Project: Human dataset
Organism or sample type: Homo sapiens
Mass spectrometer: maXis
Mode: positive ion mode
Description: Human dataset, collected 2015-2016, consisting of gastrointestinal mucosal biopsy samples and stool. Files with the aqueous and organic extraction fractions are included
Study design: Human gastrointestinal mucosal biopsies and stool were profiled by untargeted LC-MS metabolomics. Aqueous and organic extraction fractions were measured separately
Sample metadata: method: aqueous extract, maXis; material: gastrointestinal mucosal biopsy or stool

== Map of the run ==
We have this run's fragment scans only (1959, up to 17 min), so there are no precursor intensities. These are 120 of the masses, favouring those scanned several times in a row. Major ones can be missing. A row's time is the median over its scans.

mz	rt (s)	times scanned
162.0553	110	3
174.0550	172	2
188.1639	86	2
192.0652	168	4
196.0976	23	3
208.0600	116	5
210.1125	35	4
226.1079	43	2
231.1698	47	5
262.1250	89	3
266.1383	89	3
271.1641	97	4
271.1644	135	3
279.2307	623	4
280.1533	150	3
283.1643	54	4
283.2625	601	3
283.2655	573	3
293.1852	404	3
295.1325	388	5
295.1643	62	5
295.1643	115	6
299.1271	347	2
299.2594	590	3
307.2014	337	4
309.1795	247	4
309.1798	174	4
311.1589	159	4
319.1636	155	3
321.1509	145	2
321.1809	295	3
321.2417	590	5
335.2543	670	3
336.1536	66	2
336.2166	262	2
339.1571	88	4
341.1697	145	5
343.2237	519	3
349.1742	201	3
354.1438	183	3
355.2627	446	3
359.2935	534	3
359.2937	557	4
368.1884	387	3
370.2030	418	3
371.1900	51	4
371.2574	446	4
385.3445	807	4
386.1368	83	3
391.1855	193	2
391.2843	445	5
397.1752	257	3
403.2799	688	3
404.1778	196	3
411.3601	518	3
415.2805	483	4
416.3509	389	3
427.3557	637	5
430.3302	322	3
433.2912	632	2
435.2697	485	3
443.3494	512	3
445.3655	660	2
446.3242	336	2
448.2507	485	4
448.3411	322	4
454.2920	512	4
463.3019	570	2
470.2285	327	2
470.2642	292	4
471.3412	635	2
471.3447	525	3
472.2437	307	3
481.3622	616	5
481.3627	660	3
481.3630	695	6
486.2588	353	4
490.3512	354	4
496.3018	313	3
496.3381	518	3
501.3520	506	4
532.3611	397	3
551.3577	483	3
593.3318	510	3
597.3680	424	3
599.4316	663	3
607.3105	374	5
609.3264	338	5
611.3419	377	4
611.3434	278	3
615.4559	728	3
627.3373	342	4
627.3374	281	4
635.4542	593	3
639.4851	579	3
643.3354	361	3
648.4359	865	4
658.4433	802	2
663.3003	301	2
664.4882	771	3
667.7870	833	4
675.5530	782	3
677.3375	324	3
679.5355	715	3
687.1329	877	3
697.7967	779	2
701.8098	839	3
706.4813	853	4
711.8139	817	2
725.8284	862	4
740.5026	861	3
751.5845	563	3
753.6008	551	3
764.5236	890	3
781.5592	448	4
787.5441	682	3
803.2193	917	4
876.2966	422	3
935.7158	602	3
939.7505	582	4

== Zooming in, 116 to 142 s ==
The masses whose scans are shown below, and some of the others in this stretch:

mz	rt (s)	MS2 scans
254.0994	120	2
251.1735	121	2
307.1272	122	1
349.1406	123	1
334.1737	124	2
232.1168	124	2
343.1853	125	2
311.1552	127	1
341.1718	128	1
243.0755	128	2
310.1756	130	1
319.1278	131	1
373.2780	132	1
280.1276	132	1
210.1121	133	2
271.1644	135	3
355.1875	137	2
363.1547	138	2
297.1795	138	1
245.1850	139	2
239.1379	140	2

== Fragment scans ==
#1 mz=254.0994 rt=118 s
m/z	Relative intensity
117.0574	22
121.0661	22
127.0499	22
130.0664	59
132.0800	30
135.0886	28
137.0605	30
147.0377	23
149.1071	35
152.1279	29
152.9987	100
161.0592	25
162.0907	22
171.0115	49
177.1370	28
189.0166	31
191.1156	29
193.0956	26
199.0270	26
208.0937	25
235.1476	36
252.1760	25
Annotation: Neutral losses: CH2O2 to 208.0937. Fragments with one fitting formula: 149.1071 C9H13N2+.

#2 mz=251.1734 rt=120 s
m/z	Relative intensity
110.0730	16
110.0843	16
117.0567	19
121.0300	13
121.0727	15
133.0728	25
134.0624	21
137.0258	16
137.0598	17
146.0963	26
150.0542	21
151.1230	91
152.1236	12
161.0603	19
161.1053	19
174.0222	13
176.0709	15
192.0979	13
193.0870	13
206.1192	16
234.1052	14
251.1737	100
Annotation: Tentative composition C14H23N2O2+. This scan alone may not settle the call.

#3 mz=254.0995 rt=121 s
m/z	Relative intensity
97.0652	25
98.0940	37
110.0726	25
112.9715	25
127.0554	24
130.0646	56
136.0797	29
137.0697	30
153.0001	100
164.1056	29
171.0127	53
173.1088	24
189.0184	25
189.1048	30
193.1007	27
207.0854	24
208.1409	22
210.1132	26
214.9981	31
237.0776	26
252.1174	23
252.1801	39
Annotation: Fragments with one fitting formula: 130.0646 C9H8N+, 97.0652 C6H9O+. Often a marker: 130.0646 (indole methylene); isomers are possible.

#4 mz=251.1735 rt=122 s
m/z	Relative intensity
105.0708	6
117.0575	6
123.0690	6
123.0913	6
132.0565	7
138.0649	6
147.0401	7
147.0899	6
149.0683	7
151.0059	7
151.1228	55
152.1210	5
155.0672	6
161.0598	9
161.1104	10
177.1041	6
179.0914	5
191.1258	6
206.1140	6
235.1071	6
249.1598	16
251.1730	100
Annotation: Fragments with one fitting formula: 151.1228 C9H15N2+, 123.0913 C7H11N2+.

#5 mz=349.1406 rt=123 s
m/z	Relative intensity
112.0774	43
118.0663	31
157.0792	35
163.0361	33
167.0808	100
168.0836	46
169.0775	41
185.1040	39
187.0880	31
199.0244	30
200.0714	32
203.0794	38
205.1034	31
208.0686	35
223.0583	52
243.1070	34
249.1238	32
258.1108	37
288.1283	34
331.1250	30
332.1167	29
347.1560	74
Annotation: Tentative composition C20H22NaO4+. Another ion of the same compound would help confirm this. Much of the strong signal is not assigned to this ion.

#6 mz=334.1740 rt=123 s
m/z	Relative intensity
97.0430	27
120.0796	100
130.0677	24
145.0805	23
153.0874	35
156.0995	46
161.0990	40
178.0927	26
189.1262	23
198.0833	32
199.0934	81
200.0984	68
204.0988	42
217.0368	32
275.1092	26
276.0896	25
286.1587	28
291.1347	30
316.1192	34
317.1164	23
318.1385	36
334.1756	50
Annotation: Tentative composition C17H24N3O4+. This spectrum alone may not be enough to confirm it.

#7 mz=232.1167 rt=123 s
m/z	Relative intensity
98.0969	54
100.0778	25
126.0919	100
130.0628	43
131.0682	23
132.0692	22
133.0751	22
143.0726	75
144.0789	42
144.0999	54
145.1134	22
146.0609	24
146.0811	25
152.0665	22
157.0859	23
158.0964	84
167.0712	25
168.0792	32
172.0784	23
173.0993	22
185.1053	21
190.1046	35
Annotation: Tentative composition C10H18NO5+.

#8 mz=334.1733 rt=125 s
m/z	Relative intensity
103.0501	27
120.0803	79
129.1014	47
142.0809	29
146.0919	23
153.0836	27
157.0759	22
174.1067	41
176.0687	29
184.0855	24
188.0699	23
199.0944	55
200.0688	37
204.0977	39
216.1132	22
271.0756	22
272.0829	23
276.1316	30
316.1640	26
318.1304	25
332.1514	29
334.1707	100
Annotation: Neutral losses: H2O to 316.1640. Fragments with one fitting formula: 146.0919 C5H12N3O2+, 120.0803 C8H10N+, 103.0501 C3H7N2O2+. Often a marker: 120.0803 (phenylalanine immonium); isomers are possible.

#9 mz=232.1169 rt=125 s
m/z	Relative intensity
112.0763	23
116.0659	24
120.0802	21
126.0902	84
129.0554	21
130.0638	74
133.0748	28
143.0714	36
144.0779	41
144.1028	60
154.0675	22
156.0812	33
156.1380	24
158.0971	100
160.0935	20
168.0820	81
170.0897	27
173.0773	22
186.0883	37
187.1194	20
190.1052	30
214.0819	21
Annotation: Fragments with one fitting formula: 158.0971 C11H12N+, 156.0812 C11H10N+, 129.0554 C6H9O3+, 112.0763 C6H10NO+.

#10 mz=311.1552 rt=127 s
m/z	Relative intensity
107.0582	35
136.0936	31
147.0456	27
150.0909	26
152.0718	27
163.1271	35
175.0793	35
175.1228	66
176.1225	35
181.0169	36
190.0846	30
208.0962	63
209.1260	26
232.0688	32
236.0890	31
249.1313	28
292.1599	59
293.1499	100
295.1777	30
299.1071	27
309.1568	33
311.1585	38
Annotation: No annotation.

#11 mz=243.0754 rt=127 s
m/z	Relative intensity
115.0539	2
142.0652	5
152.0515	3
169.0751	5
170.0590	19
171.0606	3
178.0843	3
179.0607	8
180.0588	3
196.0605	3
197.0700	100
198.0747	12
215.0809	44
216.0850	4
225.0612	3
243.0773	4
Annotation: Likely formula C13H10N2O3 ([M+H]+, ion C13H11N2O3+).
Peak assignments:
m/z 142.0652 C10H8N+
m/z 169.0751 C11H9N2+ (loss of C2H2O3)
m/z 170.0590 C11H8NO+ (loss of C2H3NO2)
m/z 179.0607 C12H7N2+ (loss of CH2O2 + H2O)
m/z 197.0700 C12H9N2O+ (loss of CH2O2)
m/z 215.0809 C12H11N2O2+ (loss of CO)
m/z 243.0773 C13H11N2O3+ precursor
Candidates for C13H10N2O3 [M+H]+, with the chance of each:
0.08 Cc1nc(C(=O)O)cc2c1[nH]c1ccc(O)cc12 (in silico)
0.04 5-(6-hydroxy-1H-indol-3-yl)-1H-pyrrole-2-carboxylic acid, O=C(O)c1ccc(-c2c[nH]c3cc(O)ccc23)[nH]1
0.03 Cc1nc(C(=O)O)cc2c1[nH]c1cc(O)ccc12 (in silico)
0.03 5-(4-hydroxy-1H-indol-3-yl)-1H-pyrrole-2-carboxylic acid, O=C(O)c1ccc(-c2c[nH]c3cccc(O)c23)[nH]1
0.82 none of these

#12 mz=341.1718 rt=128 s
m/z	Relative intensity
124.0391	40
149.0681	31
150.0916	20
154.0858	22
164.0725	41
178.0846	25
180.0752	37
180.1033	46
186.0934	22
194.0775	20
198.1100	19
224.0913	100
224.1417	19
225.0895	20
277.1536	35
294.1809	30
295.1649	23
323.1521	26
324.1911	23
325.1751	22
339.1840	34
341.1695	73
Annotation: Fragments with one fitting formula: 150.0916 C9H12NO+.

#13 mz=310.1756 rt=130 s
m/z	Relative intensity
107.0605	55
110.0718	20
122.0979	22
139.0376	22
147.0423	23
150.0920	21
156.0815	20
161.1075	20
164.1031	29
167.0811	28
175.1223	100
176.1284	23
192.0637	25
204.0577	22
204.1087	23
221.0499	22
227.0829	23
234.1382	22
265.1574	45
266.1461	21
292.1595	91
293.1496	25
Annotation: Neutral losses: NH3 to 293.1496. Fragments with one fitting formula: 161.1075 C10H13N2+, 150.0920 C9H12NO+, 107.0605 C6H7N2+.

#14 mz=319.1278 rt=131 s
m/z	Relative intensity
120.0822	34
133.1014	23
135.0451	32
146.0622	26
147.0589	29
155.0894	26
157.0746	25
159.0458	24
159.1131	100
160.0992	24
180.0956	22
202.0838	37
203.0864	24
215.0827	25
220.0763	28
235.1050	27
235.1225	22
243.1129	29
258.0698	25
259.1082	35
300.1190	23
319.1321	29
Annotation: Neutral losses: C2H4O2 to 259.1082. Fragments with one fitting formula: 133.1014 C10H13+.

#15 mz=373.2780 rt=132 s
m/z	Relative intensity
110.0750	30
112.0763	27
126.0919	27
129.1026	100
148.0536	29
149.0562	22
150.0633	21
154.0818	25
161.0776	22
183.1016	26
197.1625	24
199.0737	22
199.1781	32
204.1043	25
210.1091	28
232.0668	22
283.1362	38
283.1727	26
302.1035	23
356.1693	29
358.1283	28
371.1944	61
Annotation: Fragments with one fitting formula: 129.1026 C6H13N2O+, 126.0919 C7H12NO+, 112.0763 C6H10NO+.

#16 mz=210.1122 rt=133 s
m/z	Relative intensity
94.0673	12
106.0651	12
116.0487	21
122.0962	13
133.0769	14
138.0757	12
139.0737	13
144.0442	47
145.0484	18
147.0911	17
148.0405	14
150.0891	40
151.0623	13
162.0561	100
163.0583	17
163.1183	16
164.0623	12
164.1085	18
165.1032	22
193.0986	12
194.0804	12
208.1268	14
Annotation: Composition C11H16NO3+; not identified further.

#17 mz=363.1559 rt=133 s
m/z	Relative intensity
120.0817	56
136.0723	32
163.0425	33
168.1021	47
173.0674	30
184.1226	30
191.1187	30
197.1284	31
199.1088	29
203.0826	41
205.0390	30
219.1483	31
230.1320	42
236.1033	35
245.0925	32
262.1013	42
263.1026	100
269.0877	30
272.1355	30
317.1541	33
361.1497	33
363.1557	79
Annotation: Unassigned.

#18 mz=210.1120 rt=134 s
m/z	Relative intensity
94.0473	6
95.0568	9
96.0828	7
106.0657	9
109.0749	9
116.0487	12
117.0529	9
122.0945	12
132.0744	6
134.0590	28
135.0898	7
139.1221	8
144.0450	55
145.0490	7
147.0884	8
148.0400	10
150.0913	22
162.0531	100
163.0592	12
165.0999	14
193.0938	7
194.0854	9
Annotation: Composition C11H16NO3+; not identified further.

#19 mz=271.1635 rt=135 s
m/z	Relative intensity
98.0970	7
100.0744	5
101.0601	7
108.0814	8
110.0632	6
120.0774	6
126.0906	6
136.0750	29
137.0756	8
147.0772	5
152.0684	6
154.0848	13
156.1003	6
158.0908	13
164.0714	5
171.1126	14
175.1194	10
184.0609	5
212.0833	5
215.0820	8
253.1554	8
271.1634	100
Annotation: Tentative composition C13H23N2O4+. This scan alone may not settle the call.

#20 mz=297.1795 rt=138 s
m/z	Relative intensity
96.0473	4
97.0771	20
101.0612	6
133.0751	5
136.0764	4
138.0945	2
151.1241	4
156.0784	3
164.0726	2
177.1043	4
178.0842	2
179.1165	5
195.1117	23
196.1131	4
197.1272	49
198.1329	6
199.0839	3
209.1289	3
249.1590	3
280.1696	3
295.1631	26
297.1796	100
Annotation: Tentative composition C15H25N2O4+. This scan alone may not settle the call.
Peak assignments:
m/z 133.0751 C8H9N2+
m/z 136.0764 C8H10NO+
m/z 195.1117 C10H15N2O2+
m/z 197.1272 C10H17N2O2+
m/z 209.1289 C11H17N2O2+ (loss of C4H8O2)
m/z 249.1590 C14H21N2O2+ (loss of CH4O2)
m/z 297.1796 C15H25N2O4+ precursor

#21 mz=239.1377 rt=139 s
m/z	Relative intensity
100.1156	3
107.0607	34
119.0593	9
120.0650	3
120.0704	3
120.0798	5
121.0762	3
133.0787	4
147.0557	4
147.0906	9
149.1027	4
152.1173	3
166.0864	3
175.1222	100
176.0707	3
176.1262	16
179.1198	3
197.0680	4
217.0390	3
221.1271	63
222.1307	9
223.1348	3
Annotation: Likely formula C12H18N2O3 ([M+H]+, ion C12H19N2O3+).
Peak assignments:
m/z 107.0607 C6H7N2+
m/z 119.0593 C7H7N2+
m/z 120.0798 C8H10N+
m/z 147.0906 C9H11N2+ (loss of C3H8O3)
m/z 175.1222 C11H15N2+ (loss of CH2O2 + H2O)
m/z 221.1271 C12H17N2O2+ (loss of H2O)

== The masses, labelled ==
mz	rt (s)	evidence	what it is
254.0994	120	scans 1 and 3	unknown
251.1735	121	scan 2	tentatively C14H23N2O2+
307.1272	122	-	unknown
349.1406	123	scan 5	tentatively C20H22NaO4+ (the spectrum may be mixed)
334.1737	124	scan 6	tentatively C17H24N3O4+
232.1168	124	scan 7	tentatively C10H18NO5+
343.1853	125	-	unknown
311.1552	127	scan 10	unknown
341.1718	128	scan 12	unknown
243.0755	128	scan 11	probably C13H10N2O3 [M+H]+
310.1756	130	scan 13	unknown
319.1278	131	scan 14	unknown
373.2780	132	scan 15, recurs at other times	unknown (perhaps background, or a peak's tail)
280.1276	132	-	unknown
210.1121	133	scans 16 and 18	probably C11H16NO3+
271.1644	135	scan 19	tentatively C13H23N2O4+
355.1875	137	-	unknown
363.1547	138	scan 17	unknown
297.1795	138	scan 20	tentatively C15H25N2O4+
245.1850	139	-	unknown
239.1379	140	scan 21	probably C12H18N2O3 [M+H]+